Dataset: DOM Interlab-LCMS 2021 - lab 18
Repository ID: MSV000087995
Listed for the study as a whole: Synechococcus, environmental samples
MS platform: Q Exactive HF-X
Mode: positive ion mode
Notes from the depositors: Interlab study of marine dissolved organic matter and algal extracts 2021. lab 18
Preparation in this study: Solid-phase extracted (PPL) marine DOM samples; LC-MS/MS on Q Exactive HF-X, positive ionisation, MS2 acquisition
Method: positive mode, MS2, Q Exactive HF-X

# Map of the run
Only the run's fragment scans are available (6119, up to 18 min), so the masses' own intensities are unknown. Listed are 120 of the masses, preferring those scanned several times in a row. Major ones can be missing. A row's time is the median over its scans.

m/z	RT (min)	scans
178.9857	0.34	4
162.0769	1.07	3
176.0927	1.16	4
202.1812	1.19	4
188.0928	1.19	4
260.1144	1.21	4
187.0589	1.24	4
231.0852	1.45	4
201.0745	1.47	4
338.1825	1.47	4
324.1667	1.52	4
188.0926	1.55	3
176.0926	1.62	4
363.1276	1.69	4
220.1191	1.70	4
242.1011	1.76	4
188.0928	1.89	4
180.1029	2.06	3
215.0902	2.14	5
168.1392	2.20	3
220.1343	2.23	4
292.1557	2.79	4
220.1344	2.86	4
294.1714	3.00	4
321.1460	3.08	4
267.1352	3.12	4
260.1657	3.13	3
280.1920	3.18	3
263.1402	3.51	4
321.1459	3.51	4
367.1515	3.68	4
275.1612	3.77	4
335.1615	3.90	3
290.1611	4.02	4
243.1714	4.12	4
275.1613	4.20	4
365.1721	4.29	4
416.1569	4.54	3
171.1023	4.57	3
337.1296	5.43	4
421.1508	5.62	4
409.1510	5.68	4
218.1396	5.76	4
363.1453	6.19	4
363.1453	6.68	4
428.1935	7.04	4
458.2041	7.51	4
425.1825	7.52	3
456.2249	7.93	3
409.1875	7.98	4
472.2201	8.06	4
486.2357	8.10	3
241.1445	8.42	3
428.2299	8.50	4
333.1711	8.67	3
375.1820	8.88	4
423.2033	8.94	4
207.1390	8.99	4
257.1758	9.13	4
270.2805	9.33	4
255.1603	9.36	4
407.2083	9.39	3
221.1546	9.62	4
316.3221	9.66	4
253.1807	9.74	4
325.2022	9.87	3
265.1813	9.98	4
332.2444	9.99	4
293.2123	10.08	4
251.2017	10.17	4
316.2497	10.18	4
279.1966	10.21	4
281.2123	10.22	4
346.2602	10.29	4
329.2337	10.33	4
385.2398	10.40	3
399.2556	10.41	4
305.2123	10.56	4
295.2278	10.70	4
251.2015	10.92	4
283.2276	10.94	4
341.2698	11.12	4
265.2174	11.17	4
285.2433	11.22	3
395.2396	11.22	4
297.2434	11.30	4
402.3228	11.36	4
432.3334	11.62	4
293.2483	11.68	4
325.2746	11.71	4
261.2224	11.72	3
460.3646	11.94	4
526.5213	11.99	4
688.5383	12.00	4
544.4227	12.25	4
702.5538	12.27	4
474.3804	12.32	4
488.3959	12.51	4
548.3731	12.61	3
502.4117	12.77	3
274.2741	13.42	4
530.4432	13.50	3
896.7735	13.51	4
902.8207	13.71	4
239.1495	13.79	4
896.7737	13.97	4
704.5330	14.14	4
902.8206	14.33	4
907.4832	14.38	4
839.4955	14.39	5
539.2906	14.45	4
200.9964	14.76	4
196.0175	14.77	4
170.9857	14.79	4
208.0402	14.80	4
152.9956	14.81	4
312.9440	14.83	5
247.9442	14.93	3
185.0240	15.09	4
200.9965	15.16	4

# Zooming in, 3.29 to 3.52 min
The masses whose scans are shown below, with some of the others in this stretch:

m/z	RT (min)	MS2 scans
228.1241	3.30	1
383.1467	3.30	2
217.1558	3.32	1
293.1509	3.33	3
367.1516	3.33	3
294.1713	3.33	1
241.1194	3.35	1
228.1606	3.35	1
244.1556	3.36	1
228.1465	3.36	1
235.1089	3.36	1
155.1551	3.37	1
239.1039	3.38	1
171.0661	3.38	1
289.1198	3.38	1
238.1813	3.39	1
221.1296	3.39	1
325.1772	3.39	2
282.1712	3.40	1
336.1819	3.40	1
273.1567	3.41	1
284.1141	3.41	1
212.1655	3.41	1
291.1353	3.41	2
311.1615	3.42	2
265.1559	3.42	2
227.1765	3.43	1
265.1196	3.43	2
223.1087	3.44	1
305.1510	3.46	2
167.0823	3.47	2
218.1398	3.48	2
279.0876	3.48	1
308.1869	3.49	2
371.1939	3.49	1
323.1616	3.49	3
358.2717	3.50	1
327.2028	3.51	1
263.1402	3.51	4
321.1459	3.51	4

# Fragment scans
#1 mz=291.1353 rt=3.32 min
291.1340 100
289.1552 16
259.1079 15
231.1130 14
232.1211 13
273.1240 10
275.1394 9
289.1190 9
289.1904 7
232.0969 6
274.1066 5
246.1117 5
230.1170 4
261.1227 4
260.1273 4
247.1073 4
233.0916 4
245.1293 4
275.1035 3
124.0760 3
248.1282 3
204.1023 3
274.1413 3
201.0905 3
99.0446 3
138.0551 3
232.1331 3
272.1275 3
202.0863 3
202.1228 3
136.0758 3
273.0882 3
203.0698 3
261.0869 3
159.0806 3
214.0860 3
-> Ion formula probably C15H19N2O4+. Estimated probability 0.82.
Peaks: 99.0446 C5H7O2+; 124.0760 C7H10NO+; 136.0758 C8H10NO+; 138.0551 C7H8NO2+; 159.0806 C11H11O+; 201.0905 C13H13O2+ (loss of C2H6N2O2); 202.0863 C12H12NO2+ (loss of C3H7NO2); 202.1228 C13H16NO+ (loss of C2H3NO3); 203.0698 C12H11O3+ (loss of C3H8N2O); 204.1023 C12H14NO2+ (loss of C3H5NO2); 214.0860 C13H12NO2+ (loss of C2H7NO2); 230.1170 C14H16NO2+ (loss of CH3NO2); 231.1130 C13H15N2O2+ (loss of C2H4O2); 232.0969 C13H14NO3+ (loss of C2H5NO); 232.1211 C13H16N2O2+•; 232.1331 C14H18NO2+ (loss of CHNO2); 233.0916 C12H13N2O3+ (loss of C3H6O); 245.1293 C14H17N2O2+ (loss of CH2O2); 246.1117 C14H16NO3+ (loss of CH3NO); 247.1073 C13H15N2O3+ (loss of C2H4O); 248.1282 C14H18NO3+ (loss of HNCO); 259.1079 C14H15N2O3+ (loss of CH4O); 261.0869 C13H13N2O4+ (loss of C2H6); 261.1227 C14H17N2O3+ (loss of CH2O); 273.1240 C15H17N2O3+ (loss of H2O); 274.1066 C15H16NO4+ (loss of NH3); 275.1035 C14H15N2O4+ (loss of CH4); 291.1340 C15H19N2O4+ (precursor)

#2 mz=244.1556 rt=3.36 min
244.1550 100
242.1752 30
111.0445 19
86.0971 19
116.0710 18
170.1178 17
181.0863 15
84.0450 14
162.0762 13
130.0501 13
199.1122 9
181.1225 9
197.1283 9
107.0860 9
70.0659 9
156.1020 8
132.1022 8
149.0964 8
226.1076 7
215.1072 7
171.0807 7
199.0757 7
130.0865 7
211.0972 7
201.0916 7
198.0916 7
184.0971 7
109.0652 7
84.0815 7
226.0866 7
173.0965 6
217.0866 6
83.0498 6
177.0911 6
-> Ion formula C12H22NO4+; adduct and structure open. Estimated probability 0.93. Likely class: Carboxylic acids and derivatives. This scan alone may not settle the call.
Peaks: 70.0659 C4H8N+; 83.0498 C5H7O+; 84.0450 C4H6NO+; 84.0815 C5H10N+; 86.0971 C5H12N+; 107.0860 C8H11+; 109.0652 C7H9O+; 111.0445 C6H7O2+; 116.0710 C5H10NO2+; 130.0501 C5H8NO3+; 130.0865 C6H12NO2+; 132.1022 C6H14NO2+; 149.0964 C10H13O+; 156.1020 C8H14NO2+ (loss of C4H8O2); 162.0762 C6H12NO4+ (loss of C6H10); 170.1178 C9H16NO2+ (loss of C3H6O2); 173.0965 C12H13O+; 177.0911 C11H13O2+; 181.0863 C10H13O3+; 181.1225 C11H17O2+ (loss of CH5NO2); 184.0971 C9H14NO3+ (loss of C3H8O); 244.1550 C12H22NO4+ (precursor)

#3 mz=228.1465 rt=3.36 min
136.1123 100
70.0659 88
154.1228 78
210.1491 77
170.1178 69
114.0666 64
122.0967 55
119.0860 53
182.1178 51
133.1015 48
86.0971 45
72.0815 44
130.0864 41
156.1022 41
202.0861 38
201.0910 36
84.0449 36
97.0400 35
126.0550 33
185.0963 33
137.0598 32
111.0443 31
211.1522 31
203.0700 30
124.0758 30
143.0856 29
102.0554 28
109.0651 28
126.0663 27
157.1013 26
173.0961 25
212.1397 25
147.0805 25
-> By mass alone: 136.1123 C9H14N+, 133.1015 C10H13+, 126.0663 C5H8N3O+, 122.0967 C8H12N+, 119.0860 C9H11+, 97.0400 C4H5N2O+, 86.0971 C5H12N+, 72.0815 C4H10N+, 70.0659 C4H8N+. Candidate ion formulas, none certain: C9H18N5O2+, score 0.12. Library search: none.

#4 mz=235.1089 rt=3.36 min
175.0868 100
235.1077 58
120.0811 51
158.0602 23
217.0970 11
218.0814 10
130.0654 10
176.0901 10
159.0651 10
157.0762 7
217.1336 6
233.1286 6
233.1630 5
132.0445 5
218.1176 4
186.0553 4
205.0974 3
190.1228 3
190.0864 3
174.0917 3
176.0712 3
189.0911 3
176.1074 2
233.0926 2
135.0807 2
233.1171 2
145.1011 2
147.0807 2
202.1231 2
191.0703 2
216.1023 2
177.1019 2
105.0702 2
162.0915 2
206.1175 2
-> Ion formula C12H15N2O3+; adduct and structure open. Estimated probability 1.00.
Peaks: 120.0811 C8H10N+; 130.0654 C9H8N+; 132.0445 C8H6NO+; 157.0762 C10H9N2+ (loss of C2H6O3); 158.0602 C10H8NO+ (loss of C2H7NO2); 175.0868 C10H11N2O+ (loss of C2H4O2); 217.0970 C12H13N2O2+ (loss of H2O); 218.0814 C12H12NO3+ (loss of NH3); 235.1077 C12H15N2O3+ (precursor)

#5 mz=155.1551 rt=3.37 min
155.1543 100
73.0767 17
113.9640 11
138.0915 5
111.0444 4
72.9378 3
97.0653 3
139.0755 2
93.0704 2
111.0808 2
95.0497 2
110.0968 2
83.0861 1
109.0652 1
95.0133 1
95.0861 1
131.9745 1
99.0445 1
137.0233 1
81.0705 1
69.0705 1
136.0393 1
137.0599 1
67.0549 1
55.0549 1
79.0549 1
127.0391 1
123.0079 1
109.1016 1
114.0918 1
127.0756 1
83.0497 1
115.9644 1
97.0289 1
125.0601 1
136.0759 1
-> Ion C9H19N2+, likely [M+H]+ of C9H18N2; structure open.

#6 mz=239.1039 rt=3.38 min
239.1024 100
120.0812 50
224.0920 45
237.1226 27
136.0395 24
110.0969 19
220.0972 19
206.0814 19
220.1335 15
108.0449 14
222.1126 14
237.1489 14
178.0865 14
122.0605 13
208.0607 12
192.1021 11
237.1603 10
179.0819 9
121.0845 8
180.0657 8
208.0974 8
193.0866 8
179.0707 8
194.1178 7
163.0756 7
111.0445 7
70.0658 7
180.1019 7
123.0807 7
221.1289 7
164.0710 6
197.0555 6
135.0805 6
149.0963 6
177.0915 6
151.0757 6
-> Ion formula probably C11H15N2O4+. Estimated probability 0.57.
Peaks: 70.0658 C4H8N+; 108.0449 C6H6NO+; 110.0969 C7H12N+; 111.0445 C6H7O2+; 120.0812 C8H10N+; 122.0605 C7H8NO+; 123.0807 C8H11O+; 135.0805 C9H11O+; 136.0395 C7H6NO2+; 149.0963 C10H13O+ (loss of CH2N2O3); 151.0757 C9H11O2+ (loss of C2H4N2O2); 163.0756 C10H11O2+ (loss of CH4N2O2); 164.0710 C9H10NO2+ (loss of C2H5NO2); 178.0865 C10H12NO2+ (loss of CH3NO2); 179.0707 C10H11O3+ (loss of CH4N2O); 179.0819 C9H11N2O2+ (loss of C2H4O2); 180.0657 C9H10NO3+ (loss of C2H5NO); 180.1019 C10H14NO2+ (loss of CHNO2); 197.0555 C8H9N2O4+ (loss of C3H6); 208.0607 C10H10NO4+ (loss of CH5N); 239.1024 C11H15N2O4+ (precursor)

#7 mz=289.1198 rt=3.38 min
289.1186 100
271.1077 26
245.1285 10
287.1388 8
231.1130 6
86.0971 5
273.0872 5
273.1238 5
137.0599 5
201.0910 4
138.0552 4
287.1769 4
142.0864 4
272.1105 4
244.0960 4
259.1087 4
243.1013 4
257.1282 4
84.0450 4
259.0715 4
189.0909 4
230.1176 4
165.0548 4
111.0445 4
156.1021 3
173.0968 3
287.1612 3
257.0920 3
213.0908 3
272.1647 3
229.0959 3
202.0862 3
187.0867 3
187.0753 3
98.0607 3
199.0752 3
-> Ion formula probably C15H17N2O4+. Estimated probability 0.88.
Peaks: 84.0450 C4H6NO+; 86.0971 C5H12N+; 98.0607 C5H8NO+; 111.0445 C6H7O2+; 137.0599 C8H9O2+; 138.0552 C7H8NO2+; 142.0864 C7H12NO2+; 165.0548 C9H9O3+; 173.0968 C12H13O+; 187.0753 C12H11O2+; 187.0867 C11H11N2O+; 189.0909 C12H13O2+; 199.0752 C13H11O2+ (loss of C2H6N2O2); 201.0910 C13H13O2+ (loss of C2H4N2O2); 202.0862 C12H12NO2+ (loss of C3H5NO2); 213.0908 C14H13O2+ (loss of CH4N2O2); 230.1176 C14H16NO2+ (loss of CHNO2); 231.1130 C13H15N2O2+ (loss of C2H2O2); 245.1285 C14H17N2O2+ (loss of CO2); 257.0920 C14H13N2O3+ (loss of CH4O); 259.0715 C13H11N2O4+ (loss of C2H6); 259.1087 C14H15N2O3+ (loss of CH2O); 271.1077 C15H15N2O3+ (loss of H2O); 273.0872 C14H13N2O4+ (loss of CH4); 289.1186 C15H17N2O4+ (precursor)

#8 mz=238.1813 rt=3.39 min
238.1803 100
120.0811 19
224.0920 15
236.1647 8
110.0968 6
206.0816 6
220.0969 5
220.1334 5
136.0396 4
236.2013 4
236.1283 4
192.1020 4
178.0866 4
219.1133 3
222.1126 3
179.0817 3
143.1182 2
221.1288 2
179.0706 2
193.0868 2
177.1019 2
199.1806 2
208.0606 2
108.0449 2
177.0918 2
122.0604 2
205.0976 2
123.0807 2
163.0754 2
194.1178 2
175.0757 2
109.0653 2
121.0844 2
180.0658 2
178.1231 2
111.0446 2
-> Ion C14H24NO2+, likely [M+H]+ of C14H23NO2; structure open.

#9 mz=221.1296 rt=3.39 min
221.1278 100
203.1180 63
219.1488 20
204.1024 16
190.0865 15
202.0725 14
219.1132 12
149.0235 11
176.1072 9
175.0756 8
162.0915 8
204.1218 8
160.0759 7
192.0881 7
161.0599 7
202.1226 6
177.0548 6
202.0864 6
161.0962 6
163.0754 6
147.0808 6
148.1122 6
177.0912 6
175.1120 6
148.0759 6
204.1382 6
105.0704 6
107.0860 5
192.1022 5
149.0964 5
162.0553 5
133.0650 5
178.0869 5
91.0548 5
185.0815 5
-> Ion C12H17N2O2+, likely [M+H]+ of C12H16N2O2; structure open. Estimated probability 0.85.
Peaks: 91.0548 C7H7+; 105.0704 C8H9+; 107.0860 C8H11+; 133.0650 C9H9O+ (loss of C3H8N2O); 147.0808 C10H11O+ (loss of C2H6N2O); 148.0759 C9H10NO+ (loss of C3H7NO); 148.1122 C10H14N+ (loss of C2H3NO2); 149.0964 C10H13O+ (loss of C2H4N2O); 160.0759 C10H10NO+ (loss of C2H7NO); 161.0599 C10H9O2+ (loss of C2H8N2); 161.0962 C11H13O+ (loss of CH4N2O); 162.0553 C9H8NO2+ (loss of C3H9N); 162.0915 C10H12NO+ (loss of C2H5NO); 163.0754 C10H11O2+ (loss of C2H6N2); 175.0756 C11H11O2+ (loss of CH6N2); 176.1072 C11H14NO+ (loss of CH3NO); 177.0912 C11H13O2+ (loss of CH4N2); 178.0869 C10H12NO2+ (loss of C2H5N); 190.0865 C11H12NO2+ (loss of CH5N); 192.1022 C11H14NO2+ (loss of CH3N); 203.1180 C12H15N2O+ (loss of H2O); 204.1024 C12H14NO2+ (loss of NH3); 221.1278 C12H17N2O2+ (precursor)

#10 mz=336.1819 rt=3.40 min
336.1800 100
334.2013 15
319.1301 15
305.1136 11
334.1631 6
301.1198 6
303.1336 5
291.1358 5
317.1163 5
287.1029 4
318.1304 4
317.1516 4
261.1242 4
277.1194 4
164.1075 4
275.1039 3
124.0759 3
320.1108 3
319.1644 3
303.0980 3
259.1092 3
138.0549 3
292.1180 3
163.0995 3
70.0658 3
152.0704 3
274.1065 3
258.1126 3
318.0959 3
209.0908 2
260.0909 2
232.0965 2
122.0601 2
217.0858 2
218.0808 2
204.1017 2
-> Ion formula probably C18H26NO5+. The call may need more than this one scan.

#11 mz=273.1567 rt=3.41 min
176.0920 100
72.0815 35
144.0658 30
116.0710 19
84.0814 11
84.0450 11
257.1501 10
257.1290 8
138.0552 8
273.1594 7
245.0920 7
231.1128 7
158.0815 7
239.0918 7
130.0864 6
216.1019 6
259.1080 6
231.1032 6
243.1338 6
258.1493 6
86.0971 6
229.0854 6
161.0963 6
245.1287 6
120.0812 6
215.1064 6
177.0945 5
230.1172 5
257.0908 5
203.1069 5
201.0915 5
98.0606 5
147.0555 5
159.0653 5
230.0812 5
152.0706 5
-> By mass alone: 144.0658 C6H10NO3+, 120.0812 C8H10N+, 116.0710 C5H10NO2+, 86.0971 C5H12N+, 84.0814 C5H10N+, 84.0450 C4H6NO+, 72.0815 C4H10N+. Candidate ion formulas, none certain: C11H21N4O4+, score 0.22. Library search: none.

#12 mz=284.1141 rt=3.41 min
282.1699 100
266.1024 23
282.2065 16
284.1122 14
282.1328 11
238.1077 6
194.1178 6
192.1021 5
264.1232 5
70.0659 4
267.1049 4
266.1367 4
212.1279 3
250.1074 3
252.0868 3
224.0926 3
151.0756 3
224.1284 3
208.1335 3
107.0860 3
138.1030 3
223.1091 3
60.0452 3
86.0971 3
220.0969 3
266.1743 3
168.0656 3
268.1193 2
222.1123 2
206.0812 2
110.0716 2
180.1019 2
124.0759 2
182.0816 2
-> Ion C13H18NO6+, likely [M+H]+ of C13H17NO6; structure open. Much of the strong signal is not assigned to this ion.

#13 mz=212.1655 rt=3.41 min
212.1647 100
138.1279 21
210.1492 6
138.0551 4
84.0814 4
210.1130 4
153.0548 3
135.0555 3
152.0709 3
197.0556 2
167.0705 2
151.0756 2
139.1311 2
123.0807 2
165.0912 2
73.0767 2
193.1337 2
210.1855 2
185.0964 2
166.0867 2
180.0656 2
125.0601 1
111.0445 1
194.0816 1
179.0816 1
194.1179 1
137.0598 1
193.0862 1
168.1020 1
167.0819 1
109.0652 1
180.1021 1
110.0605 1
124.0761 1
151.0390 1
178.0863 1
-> Ion C12H22NO2+, likely [M+H]+ of C12H21NO2; structure open.

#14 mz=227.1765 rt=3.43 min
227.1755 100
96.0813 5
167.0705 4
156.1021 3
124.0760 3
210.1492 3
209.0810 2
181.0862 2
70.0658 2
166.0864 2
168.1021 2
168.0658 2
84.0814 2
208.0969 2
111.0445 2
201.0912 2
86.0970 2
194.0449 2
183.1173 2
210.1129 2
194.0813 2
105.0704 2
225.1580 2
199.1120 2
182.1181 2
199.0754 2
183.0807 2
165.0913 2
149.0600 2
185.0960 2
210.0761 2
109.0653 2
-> Ion formula probably C12H23N2O2+.

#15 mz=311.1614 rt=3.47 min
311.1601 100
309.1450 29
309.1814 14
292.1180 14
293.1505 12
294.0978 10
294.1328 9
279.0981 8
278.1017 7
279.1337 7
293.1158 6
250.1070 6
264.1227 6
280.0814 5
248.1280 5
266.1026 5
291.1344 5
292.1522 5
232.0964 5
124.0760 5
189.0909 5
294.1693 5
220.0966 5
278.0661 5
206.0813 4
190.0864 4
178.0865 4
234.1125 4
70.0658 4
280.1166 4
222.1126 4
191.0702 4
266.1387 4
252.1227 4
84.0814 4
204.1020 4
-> Ion formula C15H23N2O5+; adduct and structure open. Estimated probability 0.96.
Peaks: 70.0658 C4H8N+; 84.0814 C5H10N+; 124.0760 C7H10NO+; 178.0865 C10H12NO2+; 189.0909 C12H13O2+; 190.0864 C11H12NO2+; 191.0702 C11H11O3+; 204.1020 C12H14NO2+; 206.0813 C11H12NO3+; 220.0966 C12H14NO3+ (loss of C3H9NO2); 222.1126 C12H16NO3+ (loss of C3H7NO2); 232.0964 C13H14NO3+; 234.1125 C13H16NO3+ (loss of C2H7NO2); 248.1280 C14H18NO3+ (loss of CH5NO2); 250.1070 C13H16NO4+ (loss of C2H7NO); 252.1227 C13H18NO4+ (loss of C2H5NO); 264.1227 C14H18NO4+ (loss of CH5NO); 266.1026 C13H16NO5+ (loss of C2H7N); 266.1387 C14H20NO4+ (loss of CH3NO); 279.1337 C14H19N2O4+ (loss of CH4O); 293.1505 C15H21N2O4+ (loss of H2O); 294.1328 C15H20NO5+ (loss of NH3); 311.1601 C15H23N2O5+ (precursor)

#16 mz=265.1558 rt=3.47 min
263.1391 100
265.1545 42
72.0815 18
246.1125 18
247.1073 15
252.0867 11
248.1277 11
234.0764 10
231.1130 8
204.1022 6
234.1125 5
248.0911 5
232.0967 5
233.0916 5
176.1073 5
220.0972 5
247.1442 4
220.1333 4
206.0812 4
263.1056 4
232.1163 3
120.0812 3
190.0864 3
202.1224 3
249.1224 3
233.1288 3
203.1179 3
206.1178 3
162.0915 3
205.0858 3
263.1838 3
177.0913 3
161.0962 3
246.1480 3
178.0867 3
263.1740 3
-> Ion formula C14H21N2O3+; adduct and structure open.

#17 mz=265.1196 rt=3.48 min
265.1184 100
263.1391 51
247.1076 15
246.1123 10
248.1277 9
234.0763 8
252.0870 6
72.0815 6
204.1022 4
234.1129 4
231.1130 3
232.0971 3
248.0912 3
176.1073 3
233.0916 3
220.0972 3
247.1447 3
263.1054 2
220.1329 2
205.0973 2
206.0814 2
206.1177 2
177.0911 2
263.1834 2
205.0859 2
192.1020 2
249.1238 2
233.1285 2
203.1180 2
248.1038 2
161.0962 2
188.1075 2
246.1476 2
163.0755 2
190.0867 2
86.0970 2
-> Ion formula probably C13H17N2O4+.

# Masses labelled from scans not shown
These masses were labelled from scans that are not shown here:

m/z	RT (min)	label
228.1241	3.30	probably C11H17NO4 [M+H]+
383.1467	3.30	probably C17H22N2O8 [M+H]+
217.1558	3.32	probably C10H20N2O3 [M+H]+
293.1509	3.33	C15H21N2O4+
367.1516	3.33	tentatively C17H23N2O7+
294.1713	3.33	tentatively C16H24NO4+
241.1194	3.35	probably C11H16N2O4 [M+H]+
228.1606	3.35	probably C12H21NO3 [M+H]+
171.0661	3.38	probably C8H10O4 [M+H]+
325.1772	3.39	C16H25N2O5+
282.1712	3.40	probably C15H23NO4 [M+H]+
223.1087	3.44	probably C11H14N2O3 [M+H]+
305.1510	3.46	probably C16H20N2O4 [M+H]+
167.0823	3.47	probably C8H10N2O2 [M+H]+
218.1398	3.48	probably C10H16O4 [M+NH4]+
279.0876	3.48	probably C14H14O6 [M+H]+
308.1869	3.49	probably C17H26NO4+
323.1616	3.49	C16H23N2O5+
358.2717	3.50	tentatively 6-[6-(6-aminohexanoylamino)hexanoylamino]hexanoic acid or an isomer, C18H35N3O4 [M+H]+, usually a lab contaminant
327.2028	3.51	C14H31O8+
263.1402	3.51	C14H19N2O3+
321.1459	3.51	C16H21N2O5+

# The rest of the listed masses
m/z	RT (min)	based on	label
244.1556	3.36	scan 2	probably C12H22NO4+
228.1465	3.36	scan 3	unlabelled
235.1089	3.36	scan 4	C12H15N2O3+
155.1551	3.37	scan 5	probably C9H18N2 [M+H]+
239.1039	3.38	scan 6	tentatively C11H15N2O4+
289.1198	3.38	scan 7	tentatively C15H17N2O4+
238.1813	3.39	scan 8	probably C14H23NO2 [M+H]+
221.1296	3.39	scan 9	probably C12H16N2O2 [M+H]+
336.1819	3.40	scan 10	tentatively C18H26NO5+
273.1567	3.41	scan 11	unlabelled
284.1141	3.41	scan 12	probably C13H17NO6 [M+H]+ (the spectrum may be mixed)
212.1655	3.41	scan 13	probably C12H21NO2 [M+H]+
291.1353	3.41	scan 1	tentatively C15H19N2O4+
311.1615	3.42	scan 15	C15H23N2O5+
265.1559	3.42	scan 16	probably C14H21N2O3+
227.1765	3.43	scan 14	tentatively C12H23N2O2+
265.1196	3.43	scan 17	tentatively C13H17N2O4+
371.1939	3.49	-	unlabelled